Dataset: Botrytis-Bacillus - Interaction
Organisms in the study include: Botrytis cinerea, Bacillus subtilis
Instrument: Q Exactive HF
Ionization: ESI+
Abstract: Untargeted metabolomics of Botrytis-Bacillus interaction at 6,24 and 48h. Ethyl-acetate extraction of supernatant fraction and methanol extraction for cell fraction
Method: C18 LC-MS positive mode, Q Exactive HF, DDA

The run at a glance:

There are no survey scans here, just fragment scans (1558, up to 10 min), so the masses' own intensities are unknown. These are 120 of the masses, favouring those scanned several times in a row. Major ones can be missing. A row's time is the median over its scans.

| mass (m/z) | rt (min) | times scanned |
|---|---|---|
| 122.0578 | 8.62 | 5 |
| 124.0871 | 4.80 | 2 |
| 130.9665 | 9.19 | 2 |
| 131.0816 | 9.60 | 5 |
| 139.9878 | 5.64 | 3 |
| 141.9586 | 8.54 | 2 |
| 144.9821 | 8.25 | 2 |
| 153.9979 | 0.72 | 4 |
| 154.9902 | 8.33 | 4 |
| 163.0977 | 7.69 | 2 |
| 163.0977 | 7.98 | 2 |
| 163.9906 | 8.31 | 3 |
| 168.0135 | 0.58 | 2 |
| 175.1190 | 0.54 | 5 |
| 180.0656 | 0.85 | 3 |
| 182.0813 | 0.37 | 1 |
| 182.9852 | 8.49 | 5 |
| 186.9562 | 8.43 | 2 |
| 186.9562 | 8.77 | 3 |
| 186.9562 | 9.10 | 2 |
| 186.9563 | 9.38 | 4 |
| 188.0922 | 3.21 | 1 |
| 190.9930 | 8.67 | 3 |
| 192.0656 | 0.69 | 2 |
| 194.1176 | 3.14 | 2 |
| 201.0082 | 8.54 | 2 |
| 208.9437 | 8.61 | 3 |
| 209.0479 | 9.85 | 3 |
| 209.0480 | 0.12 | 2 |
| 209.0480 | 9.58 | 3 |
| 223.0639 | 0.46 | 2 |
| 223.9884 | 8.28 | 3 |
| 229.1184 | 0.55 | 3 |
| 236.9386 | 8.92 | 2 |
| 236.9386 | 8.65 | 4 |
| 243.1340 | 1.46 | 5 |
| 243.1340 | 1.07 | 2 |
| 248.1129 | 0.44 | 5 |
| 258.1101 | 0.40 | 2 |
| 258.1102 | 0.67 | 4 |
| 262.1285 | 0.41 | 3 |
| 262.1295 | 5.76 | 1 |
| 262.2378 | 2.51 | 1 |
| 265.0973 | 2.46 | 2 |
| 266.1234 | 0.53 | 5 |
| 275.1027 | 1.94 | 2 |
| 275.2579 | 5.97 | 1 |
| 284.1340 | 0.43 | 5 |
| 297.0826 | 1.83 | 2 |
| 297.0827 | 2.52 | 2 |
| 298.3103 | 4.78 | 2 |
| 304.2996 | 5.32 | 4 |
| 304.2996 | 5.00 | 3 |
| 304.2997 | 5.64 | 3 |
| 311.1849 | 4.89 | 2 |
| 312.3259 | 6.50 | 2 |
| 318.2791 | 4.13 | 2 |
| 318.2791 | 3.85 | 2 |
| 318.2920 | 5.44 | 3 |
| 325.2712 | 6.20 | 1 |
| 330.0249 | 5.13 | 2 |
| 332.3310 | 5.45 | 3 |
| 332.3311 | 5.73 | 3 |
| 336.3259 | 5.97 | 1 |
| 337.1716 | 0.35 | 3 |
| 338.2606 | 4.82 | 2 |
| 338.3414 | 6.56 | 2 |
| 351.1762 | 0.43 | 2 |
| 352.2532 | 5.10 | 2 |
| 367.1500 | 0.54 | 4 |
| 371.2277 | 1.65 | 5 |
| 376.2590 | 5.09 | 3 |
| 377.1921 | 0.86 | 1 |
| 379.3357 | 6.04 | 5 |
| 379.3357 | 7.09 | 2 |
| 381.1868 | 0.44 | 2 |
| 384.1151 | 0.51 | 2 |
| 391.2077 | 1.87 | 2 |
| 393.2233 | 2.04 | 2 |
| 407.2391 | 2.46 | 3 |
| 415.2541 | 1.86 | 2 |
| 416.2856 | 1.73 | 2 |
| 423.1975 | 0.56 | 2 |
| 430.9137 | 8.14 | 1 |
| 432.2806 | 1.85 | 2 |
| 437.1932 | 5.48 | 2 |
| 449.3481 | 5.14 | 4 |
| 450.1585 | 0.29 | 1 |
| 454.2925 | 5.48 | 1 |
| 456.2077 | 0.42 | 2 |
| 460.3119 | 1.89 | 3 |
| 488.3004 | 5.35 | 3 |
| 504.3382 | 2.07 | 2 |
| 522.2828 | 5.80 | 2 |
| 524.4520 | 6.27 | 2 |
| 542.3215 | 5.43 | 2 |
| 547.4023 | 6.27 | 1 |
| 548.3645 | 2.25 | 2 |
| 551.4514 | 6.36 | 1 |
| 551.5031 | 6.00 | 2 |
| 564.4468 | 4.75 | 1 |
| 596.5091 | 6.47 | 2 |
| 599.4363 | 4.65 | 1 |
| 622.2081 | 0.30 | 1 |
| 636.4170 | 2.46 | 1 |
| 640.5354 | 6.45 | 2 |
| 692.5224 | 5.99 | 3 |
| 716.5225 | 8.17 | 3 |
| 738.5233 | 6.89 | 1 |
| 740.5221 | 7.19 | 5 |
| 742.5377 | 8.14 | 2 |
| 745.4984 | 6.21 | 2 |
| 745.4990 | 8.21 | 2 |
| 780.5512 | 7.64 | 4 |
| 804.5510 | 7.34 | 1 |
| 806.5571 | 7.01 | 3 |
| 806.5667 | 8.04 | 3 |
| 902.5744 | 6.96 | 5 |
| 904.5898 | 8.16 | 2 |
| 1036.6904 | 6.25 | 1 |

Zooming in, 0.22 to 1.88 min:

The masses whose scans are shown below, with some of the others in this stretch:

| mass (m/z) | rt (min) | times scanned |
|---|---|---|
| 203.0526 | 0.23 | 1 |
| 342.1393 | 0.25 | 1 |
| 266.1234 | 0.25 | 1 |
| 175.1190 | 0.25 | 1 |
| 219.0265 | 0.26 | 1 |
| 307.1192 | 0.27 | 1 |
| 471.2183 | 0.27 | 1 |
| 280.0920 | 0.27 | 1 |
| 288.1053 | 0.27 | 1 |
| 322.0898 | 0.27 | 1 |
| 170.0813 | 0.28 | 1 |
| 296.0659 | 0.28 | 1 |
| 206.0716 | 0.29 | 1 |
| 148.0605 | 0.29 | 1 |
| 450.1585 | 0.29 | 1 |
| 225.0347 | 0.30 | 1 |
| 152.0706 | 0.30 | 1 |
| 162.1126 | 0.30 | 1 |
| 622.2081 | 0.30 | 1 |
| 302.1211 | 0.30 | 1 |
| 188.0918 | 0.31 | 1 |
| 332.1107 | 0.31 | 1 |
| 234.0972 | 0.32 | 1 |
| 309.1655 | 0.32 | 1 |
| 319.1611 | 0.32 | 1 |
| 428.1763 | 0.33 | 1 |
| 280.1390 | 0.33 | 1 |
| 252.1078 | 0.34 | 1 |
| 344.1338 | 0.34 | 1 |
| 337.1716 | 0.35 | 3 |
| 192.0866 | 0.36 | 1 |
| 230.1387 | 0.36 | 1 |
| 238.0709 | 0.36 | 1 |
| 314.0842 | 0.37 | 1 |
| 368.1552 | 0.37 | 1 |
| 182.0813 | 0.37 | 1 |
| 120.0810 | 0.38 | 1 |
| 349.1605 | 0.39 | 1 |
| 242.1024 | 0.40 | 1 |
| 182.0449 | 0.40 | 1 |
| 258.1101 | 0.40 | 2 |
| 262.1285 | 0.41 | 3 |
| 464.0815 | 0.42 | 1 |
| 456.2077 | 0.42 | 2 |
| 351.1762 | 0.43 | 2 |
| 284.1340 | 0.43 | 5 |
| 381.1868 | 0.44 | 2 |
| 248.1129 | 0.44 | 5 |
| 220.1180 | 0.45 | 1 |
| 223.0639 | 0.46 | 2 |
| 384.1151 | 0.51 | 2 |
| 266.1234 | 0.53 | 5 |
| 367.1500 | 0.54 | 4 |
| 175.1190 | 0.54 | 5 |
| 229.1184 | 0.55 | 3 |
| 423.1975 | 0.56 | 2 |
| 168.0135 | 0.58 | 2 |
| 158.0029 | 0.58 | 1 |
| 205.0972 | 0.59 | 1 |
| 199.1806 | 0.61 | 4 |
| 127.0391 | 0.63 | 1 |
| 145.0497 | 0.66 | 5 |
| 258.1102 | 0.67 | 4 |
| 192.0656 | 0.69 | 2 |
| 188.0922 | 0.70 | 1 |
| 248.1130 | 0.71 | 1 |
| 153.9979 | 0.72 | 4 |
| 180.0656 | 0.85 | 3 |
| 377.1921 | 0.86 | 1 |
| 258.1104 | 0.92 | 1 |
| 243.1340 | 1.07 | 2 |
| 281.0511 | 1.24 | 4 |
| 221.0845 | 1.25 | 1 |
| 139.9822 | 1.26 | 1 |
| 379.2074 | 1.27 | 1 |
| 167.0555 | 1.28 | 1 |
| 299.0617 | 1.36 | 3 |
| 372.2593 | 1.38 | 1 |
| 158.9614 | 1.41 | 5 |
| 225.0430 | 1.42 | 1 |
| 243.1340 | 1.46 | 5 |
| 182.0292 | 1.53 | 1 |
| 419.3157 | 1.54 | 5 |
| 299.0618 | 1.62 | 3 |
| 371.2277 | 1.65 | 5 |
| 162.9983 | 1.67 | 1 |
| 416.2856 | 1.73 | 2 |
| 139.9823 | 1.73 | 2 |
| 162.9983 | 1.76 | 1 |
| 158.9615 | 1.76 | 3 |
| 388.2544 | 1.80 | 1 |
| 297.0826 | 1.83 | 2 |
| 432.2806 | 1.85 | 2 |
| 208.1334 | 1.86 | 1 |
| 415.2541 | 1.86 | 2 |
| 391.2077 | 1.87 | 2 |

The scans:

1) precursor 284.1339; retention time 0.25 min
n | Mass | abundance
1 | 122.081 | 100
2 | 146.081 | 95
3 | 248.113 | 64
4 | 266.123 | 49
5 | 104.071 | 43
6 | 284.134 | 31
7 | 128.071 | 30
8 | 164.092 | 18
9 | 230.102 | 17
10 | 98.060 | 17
Level 3: C10H21NO8 | [M+H]+ | O=CC(NCC(O)C(O)CO)C(O)C(O)C(O)CO or isomer.
Fragment ions:
98.060: C5H8NO+
104.071: C4H10NO2+
122.081: C4H12NO3+
128.071: C6H10NO2+
146.081: C6H12NO3+
164.092: C6H14NO4+
230.102: C10H16NO5+
248.113: C10H18NO6+
266.123: C10H20NO7+
284.134: C10H22NO8+ precursor

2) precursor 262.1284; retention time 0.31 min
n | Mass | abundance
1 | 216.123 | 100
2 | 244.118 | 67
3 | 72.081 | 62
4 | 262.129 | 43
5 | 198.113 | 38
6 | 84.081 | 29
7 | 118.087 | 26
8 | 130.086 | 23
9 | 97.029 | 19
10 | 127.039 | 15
Composition C11H20NO6+; not identified further. Confidence 1.00. Class: Carboxylic acids and derivatives.
Fragment ions:
72.081: C4H10N+
84.081: C5H10N+
97.029: C5H5O2+
118.087: C5H12NO2+
127.039: C6H7O3+
130.086: C6H12NO2+
198.113: C10H16NO3+
216.123: C10H18NO4+
244.118: C11H18NO5+
262.129: C11H20NO6+ precursor

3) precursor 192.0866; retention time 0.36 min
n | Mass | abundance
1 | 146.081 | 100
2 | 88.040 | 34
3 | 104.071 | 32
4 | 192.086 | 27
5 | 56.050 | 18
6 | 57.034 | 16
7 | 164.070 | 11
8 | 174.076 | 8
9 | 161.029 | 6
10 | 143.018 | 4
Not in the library, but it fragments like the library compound (CC(NCC(O)C(O)CO)C(=O)O) offset by -2.0157 = -H2. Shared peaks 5, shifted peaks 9. Likely C7H13NO5, observed as [M+H]+. The link is tentative.
Fragment ions:
56.050: C3H6N+
88.040: C3H6NO2+
104.071: C4H10NO2+
146.081: C6H12NO3+
174.076: C7H12NO4+
192.086: C7H14NO5+ precursor

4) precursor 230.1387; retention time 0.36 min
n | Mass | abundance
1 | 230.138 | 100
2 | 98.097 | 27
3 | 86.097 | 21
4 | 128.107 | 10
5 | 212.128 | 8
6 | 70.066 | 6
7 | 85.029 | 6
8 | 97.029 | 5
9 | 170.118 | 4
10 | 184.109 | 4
Composition C11H20NO4+; not identified further. Confidence 0.99.
Fragment ions:
70.066: C4H8N+
85.029: C4H5O2+
86.097: C5H12N+
97.029: C5H5O2+
98.097: C6H12N+
128.107: C7H14NO+
170.118: C9H16NO2+
212.128: C11H18NO3+
230.138: C11H20NO4+ precursor

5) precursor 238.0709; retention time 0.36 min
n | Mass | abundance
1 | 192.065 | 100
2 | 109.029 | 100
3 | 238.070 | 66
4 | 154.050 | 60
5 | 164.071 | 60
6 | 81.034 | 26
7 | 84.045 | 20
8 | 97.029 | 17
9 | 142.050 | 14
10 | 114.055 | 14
Likely formula C11H11NO5 ([M+H]+, ion C11H12NO5+). Confidence 0.80. Class: Carboxylic acids and derivatives.
Fragment ions:
81.034: C5H5O+
84.045: C4H6NO+
97.029: C5H5O2+
109.029: C6H5O2+
114.055: C5H8NO2+
142.050: C6H8NO3+
154.050: C7H8NO3+
164.071: C9H10NO2+
192.065: C10H10NO3+
238.070: C11H12NO5+ precursor
Ranked candidates for C11H11NO5 [M+H]+:
0.38 O=C(CN1C(=O)CCC1C(=O)O)c1ccco1
0.62 other

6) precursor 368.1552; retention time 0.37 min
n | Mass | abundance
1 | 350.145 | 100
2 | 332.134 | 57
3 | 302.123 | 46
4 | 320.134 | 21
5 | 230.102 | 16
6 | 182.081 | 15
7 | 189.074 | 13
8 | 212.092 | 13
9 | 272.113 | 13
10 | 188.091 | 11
Composition C14H26NO10+; not identified further. Confidence 0.97. Class: Organooxygen compounds.
Fragment ions:
182.081: C9H12NO3+
188.091: C8H14NO4+
272.113: C12H18NO6+
302.123: C13H20NO7+
320.134: C13H22NO8+
350.145: C14H24NO9+

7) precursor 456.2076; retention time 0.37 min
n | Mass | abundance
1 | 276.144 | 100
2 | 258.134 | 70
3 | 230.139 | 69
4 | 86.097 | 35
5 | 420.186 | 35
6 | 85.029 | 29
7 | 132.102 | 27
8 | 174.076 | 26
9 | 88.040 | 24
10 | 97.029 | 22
Likely formula C18H33NO12 ([M+H]+, ion C18H34NO12+). Confidence 0.98.
Fragment ions:
85.029: C4H5O2+
86.097: C5H12N+
88.040: C3H6NO2+
97.029: C5H5O2+
132.102: C6H14NO2+
174.076: C7H12NO4+
230.139: C11H20NO4+
258.134: C12H20NO5+
276.144: C12H22NO6+

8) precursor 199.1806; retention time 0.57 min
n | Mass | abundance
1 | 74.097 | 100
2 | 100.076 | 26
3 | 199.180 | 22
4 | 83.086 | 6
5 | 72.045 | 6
Likely formula C11H22N2O ([M+H]+, ion C11H23N2O+). Confidence 0.96. Class: Organic carbonic acids and derivatives.
Fragment ions:
72.045: C3H6NO+
74.097: C4H12N+
83.086: C6H11+
100.076: C5H10NO+
199.180: C11H23N2O+ precursor
Ranked candidates for C11H22N2O [M+H]+:
0.20 3-cyclohexyl-1,1-diethylurea, CCN(CC)C(=O)NC1CCCCC1
0.80 other

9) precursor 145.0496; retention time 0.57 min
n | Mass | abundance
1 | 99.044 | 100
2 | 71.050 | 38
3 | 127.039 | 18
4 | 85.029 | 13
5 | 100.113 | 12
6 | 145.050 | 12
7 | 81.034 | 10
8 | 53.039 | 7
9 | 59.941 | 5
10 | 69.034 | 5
Composition C6H9O4+; not identified further. May be an in-source fragment. Confidence 1.00.
Fragment ions:
53.039: C4H5+
69.034: C4H5O+
71.050: C4H7O+
81.034: C5H5O+
85.029: C4H5O2+
99.044: C5H7O2+
127.039: C6H7O3+
145.050: C6H9O4+ precursor

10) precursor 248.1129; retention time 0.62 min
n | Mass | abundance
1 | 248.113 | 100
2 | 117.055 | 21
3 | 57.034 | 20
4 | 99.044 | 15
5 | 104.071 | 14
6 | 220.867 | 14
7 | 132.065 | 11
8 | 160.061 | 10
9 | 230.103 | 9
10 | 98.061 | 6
This mass peaks at the same time as that of scan 1, and the two masses fit one molecule, C10H21NO8, as [M+H]+ there and [M+H-2H2O]+ here. That would make the ion C10H18NO6+.
Fragment ions:
57.034: C3H5O+
98.061: C5H8NO+
99.044: C5H7O2+
104.071: C4H10NO2+
117.055: C5H9O3+
132.065: C5H10NO3+
160.061: C6H10NO4+
230.103: C10H16NO5+
248.113: C10H18NO6+ precursor

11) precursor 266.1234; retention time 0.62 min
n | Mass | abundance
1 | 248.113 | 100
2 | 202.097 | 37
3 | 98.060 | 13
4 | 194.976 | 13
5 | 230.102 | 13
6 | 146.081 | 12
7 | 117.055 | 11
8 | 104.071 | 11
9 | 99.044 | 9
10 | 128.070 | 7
Likely formula C10H19NO7 ([M+H]+, ion C10H20NO7+). Confidence 0.97. Class: Carboxylic acids and derivatives.
Fragment ions:
98.060: C5H8NO+
99.044: C5H7O2+
104.071: C4H10NO2+
117.055: C5H9O3+
128.070: C6H10NO2+
146.081: C6H12NO3+
248.113: C10H18NO6+
Ranked candidates for C10H19NO7 [M+H]+:
0.38 1-[(3-carboxypropyl)amino]-1-deoxy-fructofuranose, O=C(O)CCCNCC1(O)OC(CO)C(O)C1O
0.05 O=CC(NCCCC(=O)O)C(O)C(O)C(O)CO (in silico)
0.04 O=C(O)CCCNCC1(O)OCC(O)C(O)C1O
0.04 O=C(O)CCCNCC(=O)C(O)C(O)C(O)CO
0.49 other

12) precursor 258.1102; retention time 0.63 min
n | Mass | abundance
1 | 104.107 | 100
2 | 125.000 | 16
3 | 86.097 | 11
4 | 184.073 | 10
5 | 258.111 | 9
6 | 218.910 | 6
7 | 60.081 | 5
[M]+ of Glycero-3-phosphocholine (C8H21NO6P); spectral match. C[N+](C)(C)CCOP(=O)(O)OCC(O)CO Stereochemistry is not determined. Compound class: Lipids and lipid-like molecules > Glycerophospholipids.
Fragment ions:
60.081: C3H10N+
86.097: C5H12N+
104.107: C5H14NO+
125.000: C2H6O4P+
184.073: C5H15NO4P+
258.111: C8H21NO6P+ precursor

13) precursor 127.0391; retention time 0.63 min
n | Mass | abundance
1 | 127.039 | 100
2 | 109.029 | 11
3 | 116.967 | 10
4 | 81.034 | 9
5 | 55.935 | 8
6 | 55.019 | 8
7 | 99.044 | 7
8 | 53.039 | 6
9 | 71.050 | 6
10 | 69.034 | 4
Composition C6H7O3+; not identified further. Confidence 1.00. Class: Pyrans.
Fragment ions:
53.039: C4H5+
55.019: C3H3O+
69.034: C4H5O+
71.050: C4H7O+
81.034: C5H5O+
99.044: C5H7O2+
109.029: C6H5O2+
127.039: C6H7O3+ precursor

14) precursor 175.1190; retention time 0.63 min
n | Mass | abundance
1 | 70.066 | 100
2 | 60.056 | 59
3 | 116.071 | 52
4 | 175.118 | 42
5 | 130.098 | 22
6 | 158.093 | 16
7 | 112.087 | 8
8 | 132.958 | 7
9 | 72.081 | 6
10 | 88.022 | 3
Arginine, C6H14N4O2, [M+H]+, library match (level 2). SMILES N=C(N)NCCCC(N)C(=O)O No standard was run, so an isomer is possible. Belongs to Organic acids and derivatives / Carboxylic acids and derivatives.
Fragment ions:
70.066: C4H8N+
72.081: C4H10N+
112.087: C5H10N3+
116.071: C5H10NO2+ from *CCCC(N)C(=O)O
130.098: C5H12N3O+
158.093: C6H12N3O2+
175.118: C6H15N4O2+ precursor

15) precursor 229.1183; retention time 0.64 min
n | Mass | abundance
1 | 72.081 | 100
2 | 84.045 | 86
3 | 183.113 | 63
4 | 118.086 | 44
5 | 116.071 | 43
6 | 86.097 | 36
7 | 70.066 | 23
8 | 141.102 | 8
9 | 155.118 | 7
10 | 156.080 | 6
Composition C10H17N2O4+; not identified further. Confidence 1.00. Class: Carboxylic acids and derivatives.
Fragment ions:
70.066: C4H8N+
72.081: C4H10N+
84.045: C4H6NO+
86.097: C5H12N+
116.071: C5H10NO2+
118.086: C5H12NO2+
141.102: C7H13N2O+
155.118: C8H15N2O+
183.113: C9H15N2O2+
Ranked candidates for C10H16N2O4 [M+H]+:
0.29 Pyroglutamylvaline, CC(C)C(NC(=O)C1CCC(=O)N1)C(=O)O
0.07 3-(3,6-dioxo-5-propan-2-ylpiperazin-2-yl)propanoic acid, CC(C)C1NC(=O)C(CCC(=O)O)NC1=O
0.64 other

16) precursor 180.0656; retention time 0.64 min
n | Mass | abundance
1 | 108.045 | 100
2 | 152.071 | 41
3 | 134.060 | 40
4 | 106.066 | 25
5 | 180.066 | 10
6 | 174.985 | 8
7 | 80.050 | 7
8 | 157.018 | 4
Composition C9H10NO3+; not identified further. Confidence 1.00.
Fragment ions:
80.050: C5H6N+
106.066: C7H8N+
108.045: C6H6NO+
134.060: C8H8NO+
152.071: C8H10NO2+
180.066: C9H10NO3+ precursor
Ranked candidates:
0.17 2-[2-formyl-5-(hydroxymethyl)pyrrol-1-yl]propanoic acid, CC(C(=O)O)n1c(C=O)ccc1CO as [M+H-H2O]+ (in silico)
0.04 CC1C(=O)OCc2ccc(C=O)n21 as [M+H]+
0.79 other

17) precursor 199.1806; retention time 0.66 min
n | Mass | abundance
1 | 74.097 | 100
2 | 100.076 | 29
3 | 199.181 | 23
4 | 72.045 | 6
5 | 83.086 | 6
Likely formula C11H22N2O ([M+H]+, ion C11H23N2O+). Confidence 0.96. Class: Organic carbonic acids and derivatives.
Fragment ions:
72.045: C3H6NO+
74.097: C4H12N+
83.086: C6H11+
100.076: C5H10NO+
199.181: C11H23N2O+ precursor
Ranked candidates for C11H22N2O [M+H]+:
0.20 3-cyclohexyl-1,1-diethylurea, CCN(CC)C(=O)NC1CCCCC1
0.80 other

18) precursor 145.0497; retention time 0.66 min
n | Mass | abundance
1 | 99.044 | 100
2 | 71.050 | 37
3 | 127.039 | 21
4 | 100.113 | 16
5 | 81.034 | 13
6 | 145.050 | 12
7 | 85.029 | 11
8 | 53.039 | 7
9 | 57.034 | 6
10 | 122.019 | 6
Composition C6H9O4+; not identified further. Confidence 1.00.
Fragment ions:
53.039: C4H5+
57.034: C3H5O+
71.050: C4H7O+
81.034: C5H5O+
85.029: C4H5O2+
99.044: C5H7O2+
127.039: C6H7O3+
145.050: C6H9O4+ precursor

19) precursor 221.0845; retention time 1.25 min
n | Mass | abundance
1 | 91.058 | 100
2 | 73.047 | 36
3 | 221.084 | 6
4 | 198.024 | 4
Reads as metal adduct ion. A better scan would help confirm this. Confidence 0.95.

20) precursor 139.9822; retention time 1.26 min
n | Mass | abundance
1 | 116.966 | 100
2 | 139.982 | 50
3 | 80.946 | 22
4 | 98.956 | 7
Reads as inorganic or metal-containing ion. Confidence 0.80.

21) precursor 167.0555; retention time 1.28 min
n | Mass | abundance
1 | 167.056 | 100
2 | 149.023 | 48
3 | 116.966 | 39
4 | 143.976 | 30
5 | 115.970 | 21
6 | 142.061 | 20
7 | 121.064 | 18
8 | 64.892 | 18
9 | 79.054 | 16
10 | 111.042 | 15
Reads as inorganic or metal-containing ion. A better scan would help confirm this. Confidence 0.78.

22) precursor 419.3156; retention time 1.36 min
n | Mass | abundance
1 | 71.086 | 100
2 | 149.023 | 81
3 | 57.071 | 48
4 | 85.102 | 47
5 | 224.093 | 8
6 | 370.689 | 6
Likely formula C26H42O4 ([M+H]+, ion C26H43O4+). Confidence 0.98. Class: Benzene and substituted derivatives.
Fragment ions:
57.071: C4H9+
71.086: C5H11+
85.102: C6H13+
149.023: C8H5O3+

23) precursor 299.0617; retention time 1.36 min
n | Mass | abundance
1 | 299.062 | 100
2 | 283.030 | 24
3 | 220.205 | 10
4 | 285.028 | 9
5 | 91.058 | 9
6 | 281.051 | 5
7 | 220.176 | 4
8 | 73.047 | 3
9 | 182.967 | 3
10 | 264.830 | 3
Reads as metal adduct ion. Confidence 0.52.

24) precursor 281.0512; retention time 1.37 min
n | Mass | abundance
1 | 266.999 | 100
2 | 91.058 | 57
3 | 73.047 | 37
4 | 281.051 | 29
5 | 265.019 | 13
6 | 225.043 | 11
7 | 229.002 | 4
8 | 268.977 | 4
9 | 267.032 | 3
Reads as siloxane background ion. Confidence 0.95.

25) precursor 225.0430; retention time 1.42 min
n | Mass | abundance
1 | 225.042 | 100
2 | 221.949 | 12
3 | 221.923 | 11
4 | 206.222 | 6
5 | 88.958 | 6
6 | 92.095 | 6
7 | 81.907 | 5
Reads as inorganic or metal-containing ion. Confidence 0.65.

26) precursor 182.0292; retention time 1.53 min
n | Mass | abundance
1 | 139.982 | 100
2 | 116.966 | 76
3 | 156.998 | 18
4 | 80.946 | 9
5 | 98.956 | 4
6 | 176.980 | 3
Reads as inorganic or metal-containing ion. Confidence 0.80.

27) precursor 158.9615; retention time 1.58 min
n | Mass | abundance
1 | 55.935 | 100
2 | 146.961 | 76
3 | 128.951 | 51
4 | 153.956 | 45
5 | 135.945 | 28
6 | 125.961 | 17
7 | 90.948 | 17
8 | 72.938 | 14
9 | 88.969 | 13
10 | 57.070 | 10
Reads as salt cluster ion. Confidence 0.80.

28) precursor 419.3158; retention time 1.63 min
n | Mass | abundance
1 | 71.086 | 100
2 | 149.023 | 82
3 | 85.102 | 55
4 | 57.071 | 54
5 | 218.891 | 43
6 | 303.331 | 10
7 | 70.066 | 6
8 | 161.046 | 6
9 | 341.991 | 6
Likely formula C26H42O4 ([M+H]+, ion C26H43O4+). Confidence 0.95. Class: Benzene and substituted derivatives.
Fragment ions:
57.071: C4H9+
71.086: C5H11+
85.102: C6H13+
149.023: C8H5O3+

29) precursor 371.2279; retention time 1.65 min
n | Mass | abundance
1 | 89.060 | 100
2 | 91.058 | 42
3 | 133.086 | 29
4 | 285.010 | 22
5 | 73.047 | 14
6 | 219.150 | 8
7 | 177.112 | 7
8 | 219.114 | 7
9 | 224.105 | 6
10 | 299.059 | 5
Tentative composition C16H35O9+. This ion alone may not settle the call. Confidence 0.88.
Fragment ions:
89.060: C4H9O2+
133.086: C6H13O3+
177.112: C8H17O4+

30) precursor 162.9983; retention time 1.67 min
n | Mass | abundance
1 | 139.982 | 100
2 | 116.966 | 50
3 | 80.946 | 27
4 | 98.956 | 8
Reads as inorganic or metal-containing ion. Confidence 0.80.

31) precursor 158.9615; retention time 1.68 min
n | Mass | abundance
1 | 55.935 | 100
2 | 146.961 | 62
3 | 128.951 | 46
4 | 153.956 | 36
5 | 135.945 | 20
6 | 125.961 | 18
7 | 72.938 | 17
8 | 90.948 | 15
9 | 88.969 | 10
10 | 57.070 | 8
Reads as salt cluster ion. Confidence 0.80.

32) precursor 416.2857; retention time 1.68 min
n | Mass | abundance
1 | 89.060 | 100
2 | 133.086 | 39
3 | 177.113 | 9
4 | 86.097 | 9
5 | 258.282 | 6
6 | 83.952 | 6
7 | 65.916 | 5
Likely formula C18H38O9 ([M+NH4]+, ion C18H42NO9+). Confidence 0.79. Class: Organooxygen compounds.
Fragment ions:
89.060: C4H9O2+
133.086: C6H13O3+
177.113: C8H17O4+
Ranked candidates for C18H38O9 [M+NH4]+:
0.41 3,6,9,12,15,18,21,24-octaoxahexacosan-1-ol, CCOCCOCCOCCOCCOCCOCCOCCOCCO
0.59 other

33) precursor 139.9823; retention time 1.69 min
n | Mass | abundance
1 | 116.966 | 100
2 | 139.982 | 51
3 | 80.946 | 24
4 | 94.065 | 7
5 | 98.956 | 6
Reads as inorganic or metal-containing ion. Confidence 0.80.

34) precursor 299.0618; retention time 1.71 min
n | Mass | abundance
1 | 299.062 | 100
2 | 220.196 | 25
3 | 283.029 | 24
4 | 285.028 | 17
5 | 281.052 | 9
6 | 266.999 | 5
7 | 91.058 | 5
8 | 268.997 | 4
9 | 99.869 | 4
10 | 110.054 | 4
Reads as metal adduct ion. Confidence 0.52.

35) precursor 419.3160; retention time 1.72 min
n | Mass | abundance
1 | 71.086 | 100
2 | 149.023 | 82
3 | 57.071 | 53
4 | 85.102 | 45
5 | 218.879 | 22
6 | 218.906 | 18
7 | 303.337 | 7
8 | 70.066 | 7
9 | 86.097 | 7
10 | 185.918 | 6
Likely formula C26H42O4 ([M+H]+, ion C26H43O4+). Confidence 0.95. Class: Benzene and substituted derivatives.
Fragment ions:
57.071: C4H9+
71.086: C5H11+
85.102: C6H13+
149.023: C8H5O3+

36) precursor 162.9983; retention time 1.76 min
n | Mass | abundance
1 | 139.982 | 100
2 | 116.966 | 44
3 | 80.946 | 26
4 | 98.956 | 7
Reads as inorganic or metal-containing ion. Confidence 0.80.

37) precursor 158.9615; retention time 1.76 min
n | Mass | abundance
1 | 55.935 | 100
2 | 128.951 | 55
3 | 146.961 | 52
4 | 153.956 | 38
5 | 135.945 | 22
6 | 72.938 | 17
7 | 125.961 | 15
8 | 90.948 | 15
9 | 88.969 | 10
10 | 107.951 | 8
Reads as salt cluster ion. Confidence 0.80.

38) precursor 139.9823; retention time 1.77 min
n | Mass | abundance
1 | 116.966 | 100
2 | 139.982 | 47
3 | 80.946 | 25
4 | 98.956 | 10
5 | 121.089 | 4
Reads as inorganic or metal-containing ion. Confidence 0.80.

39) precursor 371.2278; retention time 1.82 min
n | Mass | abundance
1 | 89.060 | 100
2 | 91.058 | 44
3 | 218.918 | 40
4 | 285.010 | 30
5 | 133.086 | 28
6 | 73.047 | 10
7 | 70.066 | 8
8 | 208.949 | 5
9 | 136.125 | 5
Tentatively Octaethylene glycol, OCCOCCOCCOCCOCCOCCOCCOCCO (C16H34O9, [M+H]+). A better scan would help confirm this. Confidence 0.62.
Fragment ions:
89.060: C4H9O2+
133.086: C6H13O3+
Ranked candidates for C16H34O9 [M+H]+:
0.62 Octaethylene glycol, OCCOCCOCCOCCOCCOCCOCCOCCO
0.38 other

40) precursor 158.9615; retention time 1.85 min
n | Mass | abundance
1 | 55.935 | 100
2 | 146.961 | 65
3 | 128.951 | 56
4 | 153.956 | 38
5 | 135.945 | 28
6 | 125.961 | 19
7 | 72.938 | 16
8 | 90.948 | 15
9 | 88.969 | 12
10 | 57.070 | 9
Reads as salt cluster ion. Confidence 0.80.

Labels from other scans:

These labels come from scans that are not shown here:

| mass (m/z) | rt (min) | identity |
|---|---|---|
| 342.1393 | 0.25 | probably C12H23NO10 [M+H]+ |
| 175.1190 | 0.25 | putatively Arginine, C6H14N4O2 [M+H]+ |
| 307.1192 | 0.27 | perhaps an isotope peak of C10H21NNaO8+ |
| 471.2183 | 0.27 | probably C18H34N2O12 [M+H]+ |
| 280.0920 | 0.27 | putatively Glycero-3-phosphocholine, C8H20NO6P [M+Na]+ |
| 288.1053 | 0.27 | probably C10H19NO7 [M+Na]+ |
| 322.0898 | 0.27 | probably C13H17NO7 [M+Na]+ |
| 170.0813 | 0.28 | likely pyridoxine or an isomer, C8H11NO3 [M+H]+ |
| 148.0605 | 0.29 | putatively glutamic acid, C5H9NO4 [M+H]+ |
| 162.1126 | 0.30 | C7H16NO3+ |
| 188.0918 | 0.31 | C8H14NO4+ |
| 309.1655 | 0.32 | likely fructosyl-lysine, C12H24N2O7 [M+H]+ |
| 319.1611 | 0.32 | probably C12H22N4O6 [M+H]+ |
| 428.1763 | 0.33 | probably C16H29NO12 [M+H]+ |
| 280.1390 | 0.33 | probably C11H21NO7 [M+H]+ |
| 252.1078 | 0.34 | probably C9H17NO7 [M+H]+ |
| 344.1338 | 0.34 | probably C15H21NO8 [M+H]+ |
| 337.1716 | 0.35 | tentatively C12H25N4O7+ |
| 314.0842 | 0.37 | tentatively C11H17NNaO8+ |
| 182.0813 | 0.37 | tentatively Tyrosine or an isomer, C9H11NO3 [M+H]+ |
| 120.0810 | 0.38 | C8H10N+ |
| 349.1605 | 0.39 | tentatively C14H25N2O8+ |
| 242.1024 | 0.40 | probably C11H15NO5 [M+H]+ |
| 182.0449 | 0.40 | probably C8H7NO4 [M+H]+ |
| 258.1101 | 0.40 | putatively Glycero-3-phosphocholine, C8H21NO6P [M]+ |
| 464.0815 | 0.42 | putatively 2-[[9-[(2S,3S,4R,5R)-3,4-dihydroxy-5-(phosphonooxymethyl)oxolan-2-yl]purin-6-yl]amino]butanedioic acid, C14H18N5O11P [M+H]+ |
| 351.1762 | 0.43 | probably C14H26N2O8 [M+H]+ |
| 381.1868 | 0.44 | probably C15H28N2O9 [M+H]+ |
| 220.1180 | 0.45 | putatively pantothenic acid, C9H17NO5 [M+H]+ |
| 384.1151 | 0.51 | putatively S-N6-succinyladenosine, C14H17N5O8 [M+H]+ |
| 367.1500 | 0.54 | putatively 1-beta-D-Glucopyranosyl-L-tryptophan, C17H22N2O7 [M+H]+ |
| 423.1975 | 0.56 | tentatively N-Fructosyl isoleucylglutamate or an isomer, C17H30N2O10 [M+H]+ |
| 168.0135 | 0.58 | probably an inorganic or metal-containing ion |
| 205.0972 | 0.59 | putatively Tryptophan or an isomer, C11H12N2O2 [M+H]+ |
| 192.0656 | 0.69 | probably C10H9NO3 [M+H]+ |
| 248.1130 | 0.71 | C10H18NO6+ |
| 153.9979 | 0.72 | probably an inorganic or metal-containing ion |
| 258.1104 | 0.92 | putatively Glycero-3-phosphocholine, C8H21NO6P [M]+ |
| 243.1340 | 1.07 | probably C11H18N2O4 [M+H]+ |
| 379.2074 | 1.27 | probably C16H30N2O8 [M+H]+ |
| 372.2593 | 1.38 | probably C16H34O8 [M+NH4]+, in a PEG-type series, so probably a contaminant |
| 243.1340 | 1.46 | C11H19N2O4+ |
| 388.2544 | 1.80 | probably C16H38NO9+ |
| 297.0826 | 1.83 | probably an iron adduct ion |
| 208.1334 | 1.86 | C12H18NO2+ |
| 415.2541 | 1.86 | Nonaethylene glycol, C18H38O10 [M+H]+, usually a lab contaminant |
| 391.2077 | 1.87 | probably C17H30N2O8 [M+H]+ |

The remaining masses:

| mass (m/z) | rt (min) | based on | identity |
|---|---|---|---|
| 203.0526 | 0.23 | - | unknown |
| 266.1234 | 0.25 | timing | probably [M+H]+ of the molecule that gives 288.1053 (C10H19NO7) |
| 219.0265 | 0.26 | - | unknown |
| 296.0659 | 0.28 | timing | probably [M+K]+ of the molecule that gives 280.0920 (putatively Glycero-3-phosphocholine) |
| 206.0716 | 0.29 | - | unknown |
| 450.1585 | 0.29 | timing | probably [M+Na]+ of the molecule that gives 428.1763 (C16H29NO12) |
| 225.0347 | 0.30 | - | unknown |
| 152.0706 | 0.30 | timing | probably [M+H-H2O]+ of the molecule that gives 170.0813 (likely pyridoxine or an isomer) |
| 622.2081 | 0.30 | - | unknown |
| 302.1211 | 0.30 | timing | probably [M+Na]+ of the molecule that gives 280.1390 (C11H21NO7) |
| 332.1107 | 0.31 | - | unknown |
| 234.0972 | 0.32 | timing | probably [M+H-H2O]+ of the molecule that gives 252.1078 (C9H17NO7) |
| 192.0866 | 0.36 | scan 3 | probably C7H13NO5 [M+H]+ |
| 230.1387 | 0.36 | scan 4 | C11H20NO4+ |
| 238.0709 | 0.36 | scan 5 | probably C11H11NO5 [M+H]+ |
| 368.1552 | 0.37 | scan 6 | C14H26NO10+ |
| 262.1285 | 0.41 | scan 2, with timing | probably [M+H-H2O]+ of the molecule that gives 280.1390 (C11H21NO7) |
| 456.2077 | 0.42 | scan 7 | probably C18H33NO12 [M+H]+ |
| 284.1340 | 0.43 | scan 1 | tentatively O=CC(NCC(O)C(O)CO)C(O)C(O)C(O)CO or an isomer, C10H21NO8 [M+H]+ |
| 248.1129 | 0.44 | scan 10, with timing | probably [M+H-2H2O]+ of the molecule that gives 284.1340 (tentatively O=CC(NCC(O)C(O)CO)C(O)C(O)C(O)CO or an isomer) |
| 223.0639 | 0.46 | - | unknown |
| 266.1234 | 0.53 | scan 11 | probably C10H19NO7 [M+H]+ |
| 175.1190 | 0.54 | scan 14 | putatively Arginine, C6H14N4O2 [M+H]+ |
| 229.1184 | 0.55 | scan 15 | C10H17N2O4+ |
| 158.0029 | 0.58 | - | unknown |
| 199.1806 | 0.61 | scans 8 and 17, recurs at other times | probably C11H22N2O [M+H]+ (perhaps background, or a peak's tail) |
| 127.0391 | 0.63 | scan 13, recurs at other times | C6H7O3+ (perhaps background, or a peak's tail) |
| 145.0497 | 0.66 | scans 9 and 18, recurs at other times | C6H9O4+ (perhaps background, or a peak's tail) |
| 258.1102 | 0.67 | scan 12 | putatively Glycero-3-phosphocholine, C8H21NO6P [M]+ |
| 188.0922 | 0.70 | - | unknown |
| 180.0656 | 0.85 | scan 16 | C9H10NO3+ |
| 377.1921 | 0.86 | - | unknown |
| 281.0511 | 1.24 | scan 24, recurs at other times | probably a siloxane background ion (perhaps background, or a peak's tail) |
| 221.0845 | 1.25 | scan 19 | probably a metal adduct ion |
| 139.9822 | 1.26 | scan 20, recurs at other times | probably an inorganic or metal-containing ion (perhaps background, or a peak's tail) |
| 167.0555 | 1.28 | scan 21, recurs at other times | probably an inorganic or metal-containing ion (perhaps background, or a peak's tail) |
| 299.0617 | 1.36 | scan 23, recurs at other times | probably a metal adduct ion (perhaps background, or a peak's tail) |
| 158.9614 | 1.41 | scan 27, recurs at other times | probably a salt cluster ion (perhaps background, or a peak's tail) |
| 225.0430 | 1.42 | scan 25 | probably an inorganic or metal-containing ion |
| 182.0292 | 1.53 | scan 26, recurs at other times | probably an inorganic or metal-containing ion (perhaps background, or a peak's tail) |
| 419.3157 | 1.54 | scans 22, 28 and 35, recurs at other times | probably C26H42O4 [M+H]+ (perhaps background, or a peak's tail) |
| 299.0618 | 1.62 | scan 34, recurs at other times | probably a metal adduct ion (perhaps background, or a peak's tail) |
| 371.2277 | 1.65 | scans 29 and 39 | tentatively Octaethylene glycol, C16H34O9 [M+H]+, usually a lab contaminant |
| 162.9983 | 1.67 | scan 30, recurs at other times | probably an inorganic or metal-containing ion (perhaps background, or a peak's tail) |
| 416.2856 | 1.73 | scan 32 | probably C18H38O9 [M+NH4]+, in a PEG-type series, so probably a contaminant |
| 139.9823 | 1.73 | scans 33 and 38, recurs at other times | probably an inorganic or metal-containing ion (perhaps background, or a peak's tail) |
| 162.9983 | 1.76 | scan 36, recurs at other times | probably an inorganic or metal-containing ion (perhaps background, or a peak's tail) |
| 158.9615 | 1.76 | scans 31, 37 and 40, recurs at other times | probably a salt cluster ion (perhaps background, or a peak's tail) |
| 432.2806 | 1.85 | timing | probably [M+NH4]+ of the molecule that gives 415.2541 (Nonaethylene glycol), usually a lab contaminant |

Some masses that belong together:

- At 0.27 min, 2 masses probably come from one molecule, putatively Glycero-3-phosphocholine (C8H20NO6P): 280.0920 [M+Na]+ and 296.0659 [M+K]+.
- At 0.27 min, 2 masses probably come from one molecule, C10H19NO7: 288.1053 [M+Na]+ and 266.1234 [M+H]+.
- At 0.28 min, 2 masses probably come from one molecule, likely pyridoxine or an isomer (C8H11NO3): 170.0813 [M+H]+ and 152.0706 [M+H-H2O]+.
- At 0.33 min, 2 masses probably come from one molecule, C16H29NO12: 428.1763 [M+H]+ and 450.1585 [M+Na]+.
- At 0.33 min, 3 masses probably come from one molecule, C11H21NO7: 280.1390 [M+H]+, 302.1211 [M+Na]+ and 262.1285 [M+H-H2O]+.
- At 0.34 min, 2 masses probably come from one molecule, C9H17NO7: 252.1078 [M+H]+ and 234.0972 [M+H-H2O]+.
- At 0.43 min, 2 masses probably come from one molecule, tentatively O=CC(NCC(O)C(O)CO)C(O)C(O)C(O)CO or an isomer (C10H21NO8): 284.1340 [M+H]+ and 248.1129 [M+H-2H2O]+.
- At 1.86 min, 2 masses probably come from one molecule, Nonaethylene glycol (C18H38O10), usually a lab contaminant: 415.2541 [M+H]+ and 432.2806 [M+NH4]+.